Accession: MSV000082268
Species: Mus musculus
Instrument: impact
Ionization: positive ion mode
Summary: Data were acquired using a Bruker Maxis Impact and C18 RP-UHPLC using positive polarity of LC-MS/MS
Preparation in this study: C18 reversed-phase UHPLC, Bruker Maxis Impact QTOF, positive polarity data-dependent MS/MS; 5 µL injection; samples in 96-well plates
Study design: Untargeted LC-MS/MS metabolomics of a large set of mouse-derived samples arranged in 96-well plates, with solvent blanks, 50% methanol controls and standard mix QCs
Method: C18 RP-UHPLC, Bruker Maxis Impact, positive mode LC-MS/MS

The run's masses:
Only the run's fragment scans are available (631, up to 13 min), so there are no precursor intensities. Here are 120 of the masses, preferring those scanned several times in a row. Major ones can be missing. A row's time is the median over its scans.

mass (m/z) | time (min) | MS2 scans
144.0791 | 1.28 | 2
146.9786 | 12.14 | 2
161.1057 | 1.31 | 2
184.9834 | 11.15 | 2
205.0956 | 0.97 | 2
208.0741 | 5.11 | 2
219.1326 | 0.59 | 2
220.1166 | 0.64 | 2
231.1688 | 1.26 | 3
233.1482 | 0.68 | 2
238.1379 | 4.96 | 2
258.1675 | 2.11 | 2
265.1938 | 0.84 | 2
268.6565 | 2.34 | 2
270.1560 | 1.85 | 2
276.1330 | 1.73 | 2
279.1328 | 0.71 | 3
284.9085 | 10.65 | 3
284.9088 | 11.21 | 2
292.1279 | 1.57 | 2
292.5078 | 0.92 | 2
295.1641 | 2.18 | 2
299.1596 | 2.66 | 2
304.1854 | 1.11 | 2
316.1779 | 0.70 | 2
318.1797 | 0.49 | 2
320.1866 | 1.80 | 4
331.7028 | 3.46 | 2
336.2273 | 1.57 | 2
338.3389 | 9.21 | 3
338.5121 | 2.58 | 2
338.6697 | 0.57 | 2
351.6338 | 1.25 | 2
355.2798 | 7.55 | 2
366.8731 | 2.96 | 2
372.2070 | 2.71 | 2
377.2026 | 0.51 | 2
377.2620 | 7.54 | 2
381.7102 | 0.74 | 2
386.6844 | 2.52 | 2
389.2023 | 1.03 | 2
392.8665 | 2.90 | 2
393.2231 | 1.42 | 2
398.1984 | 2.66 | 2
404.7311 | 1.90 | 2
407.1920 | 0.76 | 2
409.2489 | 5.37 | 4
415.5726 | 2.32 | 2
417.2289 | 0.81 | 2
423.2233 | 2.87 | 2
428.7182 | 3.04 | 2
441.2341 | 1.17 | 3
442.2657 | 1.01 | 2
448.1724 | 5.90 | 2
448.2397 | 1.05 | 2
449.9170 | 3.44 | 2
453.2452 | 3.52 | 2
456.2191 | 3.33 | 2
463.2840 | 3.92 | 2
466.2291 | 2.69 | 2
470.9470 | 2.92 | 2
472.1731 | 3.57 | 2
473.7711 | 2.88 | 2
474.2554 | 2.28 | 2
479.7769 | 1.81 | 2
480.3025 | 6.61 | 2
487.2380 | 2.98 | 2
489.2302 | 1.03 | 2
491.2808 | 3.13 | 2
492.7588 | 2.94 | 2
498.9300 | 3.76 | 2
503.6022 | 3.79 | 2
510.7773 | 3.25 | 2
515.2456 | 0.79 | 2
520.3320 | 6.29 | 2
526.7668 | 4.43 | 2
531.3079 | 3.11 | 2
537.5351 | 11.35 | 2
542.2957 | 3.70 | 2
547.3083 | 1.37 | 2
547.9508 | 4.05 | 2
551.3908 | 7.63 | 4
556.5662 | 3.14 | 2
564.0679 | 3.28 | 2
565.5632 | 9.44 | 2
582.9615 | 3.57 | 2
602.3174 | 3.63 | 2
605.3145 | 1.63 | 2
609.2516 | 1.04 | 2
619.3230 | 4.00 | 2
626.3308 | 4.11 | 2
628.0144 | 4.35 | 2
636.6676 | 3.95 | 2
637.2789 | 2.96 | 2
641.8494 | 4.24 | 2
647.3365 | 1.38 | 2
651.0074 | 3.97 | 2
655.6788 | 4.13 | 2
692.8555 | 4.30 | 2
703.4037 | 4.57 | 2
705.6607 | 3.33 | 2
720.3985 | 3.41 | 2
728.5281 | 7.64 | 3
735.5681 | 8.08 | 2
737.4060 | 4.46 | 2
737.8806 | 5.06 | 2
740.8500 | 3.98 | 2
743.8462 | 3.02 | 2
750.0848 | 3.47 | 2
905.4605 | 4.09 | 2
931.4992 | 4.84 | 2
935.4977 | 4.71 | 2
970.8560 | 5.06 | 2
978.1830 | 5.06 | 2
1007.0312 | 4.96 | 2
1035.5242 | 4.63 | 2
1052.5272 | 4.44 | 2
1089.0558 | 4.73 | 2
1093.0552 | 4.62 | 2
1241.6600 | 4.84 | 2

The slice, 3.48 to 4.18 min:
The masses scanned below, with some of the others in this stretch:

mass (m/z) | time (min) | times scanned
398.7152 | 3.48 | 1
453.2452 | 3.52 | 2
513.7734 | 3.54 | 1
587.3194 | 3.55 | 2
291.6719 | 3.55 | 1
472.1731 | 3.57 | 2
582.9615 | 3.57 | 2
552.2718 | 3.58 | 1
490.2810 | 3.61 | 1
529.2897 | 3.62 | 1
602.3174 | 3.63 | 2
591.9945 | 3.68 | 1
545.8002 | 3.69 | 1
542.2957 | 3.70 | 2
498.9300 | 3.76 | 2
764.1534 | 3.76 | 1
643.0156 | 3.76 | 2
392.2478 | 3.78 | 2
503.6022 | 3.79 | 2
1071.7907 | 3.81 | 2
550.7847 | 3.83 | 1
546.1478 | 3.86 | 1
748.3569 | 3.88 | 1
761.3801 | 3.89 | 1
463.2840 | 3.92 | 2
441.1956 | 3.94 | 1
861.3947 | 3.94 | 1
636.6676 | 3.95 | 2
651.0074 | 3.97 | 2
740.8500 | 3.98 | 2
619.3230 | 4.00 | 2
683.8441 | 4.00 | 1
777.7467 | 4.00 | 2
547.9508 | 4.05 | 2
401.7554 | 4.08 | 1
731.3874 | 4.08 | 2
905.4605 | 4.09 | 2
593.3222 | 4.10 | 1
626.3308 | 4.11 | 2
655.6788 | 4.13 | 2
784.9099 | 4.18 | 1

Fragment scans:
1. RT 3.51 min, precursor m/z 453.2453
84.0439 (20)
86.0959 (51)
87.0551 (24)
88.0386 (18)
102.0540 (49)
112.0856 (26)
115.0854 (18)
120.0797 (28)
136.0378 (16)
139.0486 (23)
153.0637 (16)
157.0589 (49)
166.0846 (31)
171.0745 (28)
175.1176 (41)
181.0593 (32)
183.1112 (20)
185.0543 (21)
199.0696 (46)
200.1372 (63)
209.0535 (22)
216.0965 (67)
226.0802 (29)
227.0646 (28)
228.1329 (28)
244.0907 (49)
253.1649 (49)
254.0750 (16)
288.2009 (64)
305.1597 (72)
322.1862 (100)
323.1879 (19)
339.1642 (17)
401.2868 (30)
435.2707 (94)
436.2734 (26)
Low-mass fragments fit 115.0854 C5H11N2O+, 102.0540 C4H8NO2+, 88.0386 C3H6NO2+, 87.0551 C3H7N2O+, 86.0959 C5H12N+. Commonly read as 86.0959 (leucine or isoleucine immonium), though other structures fit.

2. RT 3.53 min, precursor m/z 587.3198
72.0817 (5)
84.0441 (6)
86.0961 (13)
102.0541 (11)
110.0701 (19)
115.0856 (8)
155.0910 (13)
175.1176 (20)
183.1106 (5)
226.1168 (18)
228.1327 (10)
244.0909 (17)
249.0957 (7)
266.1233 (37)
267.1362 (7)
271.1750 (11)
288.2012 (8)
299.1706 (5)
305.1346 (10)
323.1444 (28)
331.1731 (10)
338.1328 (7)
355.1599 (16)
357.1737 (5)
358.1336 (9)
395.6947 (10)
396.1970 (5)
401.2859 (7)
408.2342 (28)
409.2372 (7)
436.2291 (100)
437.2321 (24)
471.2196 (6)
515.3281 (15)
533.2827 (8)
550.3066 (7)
Low-mass fragments fit 115.0856 C5H11N2O+, 102.0541 C4H8NO2+, 86.0961 C5H12N+, 84.0441 C4H6NO+, 72.0817 C4H10N+.

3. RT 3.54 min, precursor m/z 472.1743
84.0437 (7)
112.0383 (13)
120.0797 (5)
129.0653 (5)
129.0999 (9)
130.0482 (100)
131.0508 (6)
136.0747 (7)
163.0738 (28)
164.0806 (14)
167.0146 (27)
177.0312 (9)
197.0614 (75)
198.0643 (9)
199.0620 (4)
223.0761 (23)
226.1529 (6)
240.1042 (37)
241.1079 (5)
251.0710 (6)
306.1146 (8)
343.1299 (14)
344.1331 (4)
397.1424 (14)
Tentatively CC(C)(C)c1cc(O)c(SCC(NC(=O)CCC(N)C(=O)O)C(=O)NCC(=O)O)cc1O or a related isomer (C20H29N3O8S, [M+H]+). Class: Carboxylic acids and derivatives.
Candidates for C20H29N3O8S [M+H]+, with the chance of each:
- CC(C)(C)c1cc(O)c(SCC(NC(=O)CCC(N)C(=O)O)C(=O)NCC(=O)O)cc1O 0.12
- none of these 0.88
Assigned peaks:
- m/z 397.1424 C18H25N2O6S+ (C2H5NO2 lost)
- m/z 343.1299 C15H23N2O5S+ (C5H7NO3 lost)
- m/z 226.1529 C11H20N3O2+
- m/z 223.0761 C12H15O2S+
- m/z 199.0620 C6H15O5S+
- m/z 167.0146 C8H7O2S+
- m/z 164.0806 C8H10N3O+
- m/z 163.0738 C10H11O2+
- m/z 136.0747 C8H10NO+
- m/z 130.0482 C5H8NO3+
- m/z 129.0653 C5H9N2O2+
- m/z 112.0383 C5H6NO2+
- m/z 84.0437 C4H6NO+

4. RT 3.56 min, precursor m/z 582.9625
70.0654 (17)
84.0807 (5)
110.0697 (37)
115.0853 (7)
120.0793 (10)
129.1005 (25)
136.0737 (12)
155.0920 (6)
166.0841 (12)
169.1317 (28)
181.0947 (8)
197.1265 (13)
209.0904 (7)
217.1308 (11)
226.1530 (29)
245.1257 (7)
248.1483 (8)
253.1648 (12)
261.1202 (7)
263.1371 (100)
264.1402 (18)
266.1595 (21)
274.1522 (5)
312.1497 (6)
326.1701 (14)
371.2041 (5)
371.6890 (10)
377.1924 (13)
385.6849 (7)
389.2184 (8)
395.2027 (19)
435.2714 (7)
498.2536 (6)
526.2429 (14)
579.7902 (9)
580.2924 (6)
Low-mass fragments fit 115.0853 C5H11N2O+, 84.0807 C5H10N+, 70.0654 C4H8N+. Commonly read as 70.0654 (proline immonium), though other structures fit.

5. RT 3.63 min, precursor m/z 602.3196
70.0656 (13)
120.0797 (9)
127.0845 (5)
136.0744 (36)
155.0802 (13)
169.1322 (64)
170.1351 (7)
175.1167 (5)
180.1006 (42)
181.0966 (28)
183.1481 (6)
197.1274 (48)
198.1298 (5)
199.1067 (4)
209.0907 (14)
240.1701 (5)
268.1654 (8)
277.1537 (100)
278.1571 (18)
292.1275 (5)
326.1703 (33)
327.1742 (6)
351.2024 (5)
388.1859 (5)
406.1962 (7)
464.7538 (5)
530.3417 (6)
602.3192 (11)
C30H44N5O8+; most likely C30H43N5O8 as [M+H]+. No structure assigned. A better scan would help confirm this.
Candidates for C30H43N5O8 [M+H]+, with the chance of each:
- COC(=O)C(Cc1ccccc1)NC(=O)C1CCCN1C(=O)C(CCC(=O)O)NC(=O)C(NC(=O)C1CCCN1)C(C)C (in silico) 0.16
- none of these 0.84
Assigned peaks:
- m/z 602.3192 C30H44N5O8+ (precursor)
- m/z 388.1859 C20H26N3O5+
- m/z 209.0907 C10H13N2O3+
- m/z 199.1067 C9H15N2O3+
- m/z 197.1274 C10H17N2O2+
- m/z 183.1481 C10H19N2O+
- m/z 181.0966 C9H13N2O2+
- m/z 180.1006 C10H14NO2+
- m/z 175.1167 C6H15N4O2+
- m/z 169.1322 C9H17N2O+
- m/z 155.0802 C7H11N2O2+
- m/z 136.0744 C8H10NO+
- m/z 127.0845 C6H11N2O+
- m/z 70.0656 C4H8N+

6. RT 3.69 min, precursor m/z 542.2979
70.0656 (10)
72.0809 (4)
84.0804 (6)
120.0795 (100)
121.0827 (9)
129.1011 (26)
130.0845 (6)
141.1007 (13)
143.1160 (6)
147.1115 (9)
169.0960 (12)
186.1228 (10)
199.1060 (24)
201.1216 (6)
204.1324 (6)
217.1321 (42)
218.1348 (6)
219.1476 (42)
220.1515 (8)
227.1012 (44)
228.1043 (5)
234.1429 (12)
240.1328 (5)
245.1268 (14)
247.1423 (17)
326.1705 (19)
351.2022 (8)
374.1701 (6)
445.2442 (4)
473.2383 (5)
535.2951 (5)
Low-mass fragments fit 84.0804 C5H10N+, 70.0656 C4H8N+.

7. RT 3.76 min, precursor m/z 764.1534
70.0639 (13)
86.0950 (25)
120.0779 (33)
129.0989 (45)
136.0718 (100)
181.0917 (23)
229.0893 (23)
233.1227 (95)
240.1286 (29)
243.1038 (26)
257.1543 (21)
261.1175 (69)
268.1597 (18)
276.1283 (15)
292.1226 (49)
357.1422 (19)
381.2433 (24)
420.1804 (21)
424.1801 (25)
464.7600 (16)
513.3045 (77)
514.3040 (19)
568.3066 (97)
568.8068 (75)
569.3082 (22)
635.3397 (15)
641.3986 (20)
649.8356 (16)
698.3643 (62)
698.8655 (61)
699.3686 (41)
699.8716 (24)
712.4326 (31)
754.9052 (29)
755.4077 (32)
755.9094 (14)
Low-mass fragments fit 86.0950 C5H12N+, 70.0639 C4H8N+. Commonly read as 86.0950 (leucine or isoleucine immonium), though other structures fit.

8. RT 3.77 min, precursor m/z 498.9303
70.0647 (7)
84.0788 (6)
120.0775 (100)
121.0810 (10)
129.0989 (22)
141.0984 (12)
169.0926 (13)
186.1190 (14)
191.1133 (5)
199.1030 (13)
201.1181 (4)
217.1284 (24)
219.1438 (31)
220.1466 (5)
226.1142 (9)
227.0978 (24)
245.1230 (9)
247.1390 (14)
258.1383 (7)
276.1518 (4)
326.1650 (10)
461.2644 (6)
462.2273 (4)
Low-mass fragments fit 84.0788 C5H10N+, 70.0647 C4H8N+.

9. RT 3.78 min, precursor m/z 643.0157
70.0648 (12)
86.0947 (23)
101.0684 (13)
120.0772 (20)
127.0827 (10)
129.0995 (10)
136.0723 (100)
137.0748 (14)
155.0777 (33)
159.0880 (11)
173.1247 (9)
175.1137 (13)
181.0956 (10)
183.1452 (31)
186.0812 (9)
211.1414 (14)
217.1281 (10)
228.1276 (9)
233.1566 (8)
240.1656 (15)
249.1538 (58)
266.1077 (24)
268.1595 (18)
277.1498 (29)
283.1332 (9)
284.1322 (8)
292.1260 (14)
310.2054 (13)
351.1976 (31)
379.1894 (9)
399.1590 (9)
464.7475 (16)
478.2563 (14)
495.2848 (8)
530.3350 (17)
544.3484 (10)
Low-mass fragments fit 101.0684 C4H9N2O+, 86.0947 C5H12N+, 70.0648 C4H8N+. Commonly read as 86.0947 (leucine or isoleucine immonium), though other structures fit.

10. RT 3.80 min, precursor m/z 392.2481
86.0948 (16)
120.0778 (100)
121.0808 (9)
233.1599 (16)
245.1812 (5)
C21H34N3O4+; most likely C21H33N3O4 as [M+H]+. No structure assigned. A better scan would help confirm this.
Candidates for C21H33N3O4 [M+H]+, with the chance of each:
- Phe-Ile-Ile, CCC(C)C(NC(=O)C(NC(=O)C(N)Cc1ccccc1)C(C)CC)C(=O)O 0.06
- Phe-Leu-Ile, CCC(C)C(NC(=O)C(CC(C)C)NC(=O)C(N)Cc1ccccc1)C(=O)O 0.04
- Ile-Phe-Ile, CCC(C)C(N)C(=O)NC(Cc1ccccc1)C(=O)NC(C(=O)O)C(C)CC 0.03
- none of these 0.87
Assigned peaks:
- m/z 245.1812 C12H25N2O3+ (C9H9NO lost)
- m/z 86.0948 C5H12N+

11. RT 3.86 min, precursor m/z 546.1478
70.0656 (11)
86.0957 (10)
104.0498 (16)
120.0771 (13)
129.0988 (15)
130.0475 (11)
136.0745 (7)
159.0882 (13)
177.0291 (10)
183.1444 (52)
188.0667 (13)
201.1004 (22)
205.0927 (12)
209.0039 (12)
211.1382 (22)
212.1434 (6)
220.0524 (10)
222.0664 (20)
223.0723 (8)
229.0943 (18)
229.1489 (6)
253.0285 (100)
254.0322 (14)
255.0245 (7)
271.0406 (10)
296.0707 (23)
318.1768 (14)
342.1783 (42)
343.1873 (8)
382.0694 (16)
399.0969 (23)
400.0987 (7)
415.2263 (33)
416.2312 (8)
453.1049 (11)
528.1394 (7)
Low-mass fragments fit 86.0957 C5H12N+, 70.0656 C4H8N+.

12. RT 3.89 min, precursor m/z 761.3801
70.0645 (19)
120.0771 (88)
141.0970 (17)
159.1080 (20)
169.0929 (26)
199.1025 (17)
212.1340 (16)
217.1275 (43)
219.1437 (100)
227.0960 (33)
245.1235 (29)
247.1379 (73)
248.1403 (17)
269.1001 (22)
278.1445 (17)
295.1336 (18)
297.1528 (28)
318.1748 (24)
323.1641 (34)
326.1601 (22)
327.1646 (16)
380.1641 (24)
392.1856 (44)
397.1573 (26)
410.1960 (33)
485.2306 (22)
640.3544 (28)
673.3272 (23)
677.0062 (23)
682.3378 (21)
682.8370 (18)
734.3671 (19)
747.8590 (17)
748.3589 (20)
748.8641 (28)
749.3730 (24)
Mass differences fit HCN to 734.3671. Low-mass fragments fit 70.0645 C4H8N+. Commonly read as 70.0645 (proline immonium), though other structures fit.

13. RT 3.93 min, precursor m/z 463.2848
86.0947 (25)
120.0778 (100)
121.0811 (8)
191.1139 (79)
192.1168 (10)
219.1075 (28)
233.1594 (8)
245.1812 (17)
C24H39N4O5+; most likely C24H38N4O5 as [M+H]+. No structure assigned. Class: Polypeptides. A better scan would help confirm this.
Candidates for C24H38N4O5 [M+H]+, with the chance of each:
- CC(C)CC(NC(=O)C(CC(C)C)NC(=O)C(Cc1ccccc1)NC(=O)C(C)N)C(=O)O (in silico) 0.07
- CCC(C)C(NC(=O)C(CC(C)C)NC(=O)C(Cc1ccccc1)NC(=O)C(C)N)C(=O)O (in silico) 0.03
- none of these 0.90
Assigned peaks:
- m/z 245.1812 C12H25N2O3+
- m/z 233.1594 C9H21N4O3+
- m/z 219.1075 C7H15N4O4+
- m/z 86.0947 C5H12N+

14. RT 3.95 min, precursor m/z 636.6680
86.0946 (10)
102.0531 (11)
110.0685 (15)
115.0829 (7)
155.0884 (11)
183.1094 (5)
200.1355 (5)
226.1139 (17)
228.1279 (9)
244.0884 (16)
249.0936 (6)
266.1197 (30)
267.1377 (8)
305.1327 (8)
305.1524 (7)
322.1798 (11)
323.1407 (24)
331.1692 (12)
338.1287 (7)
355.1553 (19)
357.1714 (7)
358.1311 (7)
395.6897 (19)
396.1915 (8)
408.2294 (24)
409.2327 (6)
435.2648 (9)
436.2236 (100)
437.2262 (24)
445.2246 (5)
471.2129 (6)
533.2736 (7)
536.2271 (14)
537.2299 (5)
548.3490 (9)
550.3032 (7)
Low-mass fragments fit 102.0531 C4H8NO2+, 86.0946 C5H12N+.

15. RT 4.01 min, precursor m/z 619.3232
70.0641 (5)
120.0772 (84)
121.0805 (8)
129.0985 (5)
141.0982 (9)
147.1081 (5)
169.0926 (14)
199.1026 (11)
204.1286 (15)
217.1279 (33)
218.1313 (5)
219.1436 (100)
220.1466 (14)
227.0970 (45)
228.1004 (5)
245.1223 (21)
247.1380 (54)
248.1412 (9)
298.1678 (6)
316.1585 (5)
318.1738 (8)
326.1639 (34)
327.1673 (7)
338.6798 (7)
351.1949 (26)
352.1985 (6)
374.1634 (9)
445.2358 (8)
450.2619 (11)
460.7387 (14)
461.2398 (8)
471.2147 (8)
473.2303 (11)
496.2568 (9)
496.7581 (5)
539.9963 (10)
Ion formula probably C33H43N6O6+.
Assigned peaks:
- m/z 496.2568 C31H34N3O3+ (C2H9N3O3 lost)
- m/z 374.1634 C19H24N3O5+
- m/z 326.1639 C22H20N3+
- m/z 318.1738 C12H24N5O5+
- m/z 316.1585 C12H22N5O5+
- m/z 298.1678 C9H24N5O6+
- m/z 247.1380 C9H19N4O4+
- m/z 245.1223 C9H17N4O4+
- m/z 227.0970 C5H15N4O6+
- m/z 219.1436 C8H19N4O3+
- m/z 217.1279 C8H17N4O3+
- m/z 199.1026 C4H15N4O5+
- m/z 70.0641 C4H8N+

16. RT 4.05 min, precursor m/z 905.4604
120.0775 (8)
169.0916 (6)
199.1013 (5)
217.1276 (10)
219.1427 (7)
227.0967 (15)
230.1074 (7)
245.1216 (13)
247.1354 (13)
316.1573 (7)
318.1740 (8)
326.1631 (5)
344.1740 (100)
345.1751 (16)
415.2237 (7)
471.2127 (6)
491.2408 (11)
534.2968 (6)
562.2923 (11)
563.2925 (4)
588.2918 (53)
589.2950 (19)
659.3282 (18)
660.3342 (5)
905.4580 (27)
Tentatively CC(NC(=O)C(NC(=O)C(N)Cc1ccccc1)C(C)C)C(=O)N1CCCC1C(=O)NC(Cc1ccccc1)C(=O)N1CCCC1C(=O)NC(CCC(=O)O)C(=O)NC(C(=O)O)C(C)C or a related isomer (C46H64N8O11, [M+H]+). Class: Carboxylic acids and derivatives.
Assigned peaks:
- m/z 905.4580 C46H65N8O11+ (precursor)
- m/z 318.1740 C12H24N5O5+
- m/z 247.1354 C9H19N4O4+
- m/z 219.1427 C8H19N4O3+
- m/z 217.1276 C8H17N4O3+

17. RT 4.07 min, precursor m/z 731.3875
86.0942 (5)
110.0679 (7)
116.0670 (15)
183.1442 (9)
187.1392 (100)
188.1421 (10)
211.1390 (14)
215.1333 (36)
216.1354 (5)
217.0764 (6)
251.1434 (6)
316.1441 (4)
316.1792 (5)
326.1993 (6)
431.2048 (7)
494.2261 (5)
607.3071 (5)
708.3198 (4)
Unknown.

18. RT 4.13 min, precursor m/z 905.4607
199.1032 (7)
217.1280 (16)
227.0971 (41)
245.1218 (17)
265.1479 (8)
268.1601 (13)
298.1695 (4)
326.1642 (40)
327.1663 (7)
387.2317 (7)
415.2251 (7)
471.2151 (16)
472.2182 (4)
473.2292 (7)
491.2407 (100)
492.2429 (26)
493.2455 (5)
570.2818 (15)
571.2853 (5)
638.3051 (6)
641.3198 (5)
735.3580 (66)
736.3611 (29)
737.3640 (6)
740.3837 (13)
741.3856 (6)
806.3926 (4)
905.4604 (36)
Tentatively CC(NC(=O)C(NC(=O)C(N)Cc1ccccc1)C(C)C)C(=O)N1CCCC1C(=O)NC(Cc1ccccc1)C(=O)N1CCCC1C(=O)NC(CCC(=O)O)C(=O)NC(C(=O)O)C(C)C or a related isomer (C46H64N8O11, [M+H]+). Class: Carboxylic acids and derivatives. A better scan would help confirm this.
Assigned peaks:
- m/z 905.4604 C46H65N8O11+ (precursor)
- m/z 298.1695 C9H24N5O6+
- m/z 217.1280 C8H17N4O3+

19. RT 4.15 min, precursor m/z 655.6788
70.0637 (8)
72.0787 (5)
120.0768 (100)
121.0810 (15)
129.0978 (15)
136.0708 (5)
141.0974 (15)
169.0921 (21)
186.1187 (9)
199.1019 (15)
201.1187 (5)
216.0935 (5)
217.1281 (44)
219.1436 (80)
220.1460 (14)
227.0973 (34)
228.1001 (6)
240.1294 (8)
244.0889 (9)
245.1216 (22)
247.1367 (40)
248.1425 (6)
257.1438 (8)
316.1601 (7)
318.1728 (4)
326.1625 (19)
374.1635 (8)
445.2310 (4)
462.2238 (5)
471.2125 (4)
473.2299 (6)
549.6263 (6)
Low-mass fragments fit 72.0787 C4H10N+, 70.0637 C4H8N+.

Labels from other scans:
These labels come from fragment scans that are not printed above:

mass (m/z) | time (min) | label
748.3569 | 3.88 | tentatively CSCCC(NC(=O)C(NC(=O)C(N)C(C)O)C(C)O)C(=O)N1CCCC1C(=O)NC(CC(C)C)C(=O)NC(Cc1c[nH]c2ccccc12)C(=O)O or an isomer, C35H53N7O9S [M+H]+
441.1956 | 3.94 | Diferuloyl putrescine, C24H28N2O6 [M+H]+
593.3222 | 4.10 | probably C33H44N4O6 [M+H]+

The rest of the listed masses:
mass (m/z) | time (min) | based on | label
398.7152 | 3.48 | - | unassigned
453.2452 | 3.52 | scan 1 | unassigned
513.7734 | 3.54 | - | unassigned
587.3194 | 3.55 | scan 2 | unassigned
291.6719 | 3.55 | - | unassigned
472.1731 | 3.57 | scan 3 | tentatively CC(C)(C)c1cc(O)c(SCC(NC(=O)CCC(N)C(=O)O)C(=O)NCC(=O)O)cc1O or an isomer, C20H29N3O8S [M+H]+
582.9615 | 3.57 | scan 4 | unassigned
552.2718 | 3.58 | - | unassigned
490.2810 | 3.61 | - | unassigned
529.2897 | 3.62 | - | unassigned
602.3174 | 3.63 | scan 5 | probably C30H43N5O8 [M+H]+
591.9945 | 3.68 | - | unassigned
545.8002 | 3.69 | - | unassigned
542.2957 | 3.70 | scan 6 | unassigned
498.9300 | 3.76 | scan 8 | unassigned
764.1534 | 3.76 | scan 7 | unassigned
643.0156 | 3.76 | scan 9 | unassigned
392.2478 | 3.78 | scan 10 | probably C21H33N3O4 [M+H]+
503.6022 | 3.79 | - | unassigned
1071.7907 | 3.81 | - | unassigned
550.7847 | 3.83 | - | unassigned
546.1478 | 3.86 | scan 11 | unassigned
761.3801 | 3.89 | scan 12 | unassigned
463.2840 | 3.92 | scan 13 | probably C24H38N4O5 [M+H]+
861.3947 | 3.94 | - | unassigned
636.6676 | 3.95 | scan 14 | unassigned
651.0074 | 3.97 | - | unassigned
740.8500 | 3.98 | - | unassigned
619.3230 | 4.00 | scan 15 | tentatively C33H43N6O6+
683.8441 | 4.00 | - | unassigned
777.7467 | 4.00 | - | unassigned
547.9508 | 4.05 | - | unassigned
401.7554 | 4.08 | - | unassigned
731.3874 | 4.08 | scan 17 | unassigned
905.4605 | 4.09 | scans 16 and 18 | tentatively CC(NC(=O)C(NC(=O)C(N)Cc1ccccc1)C(C)C)C(=O)N1CCCC1C(=O)NC(Cc1ccccc1)C(=O)N1CCCC1C(=O)NC(CCC(=O)O)C(=O)NC(C(=O)O)C(C)C or an isomer, C46H64N8O11 [M+H]+
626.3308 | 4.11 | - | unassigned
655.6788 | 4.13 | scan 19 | unassigned
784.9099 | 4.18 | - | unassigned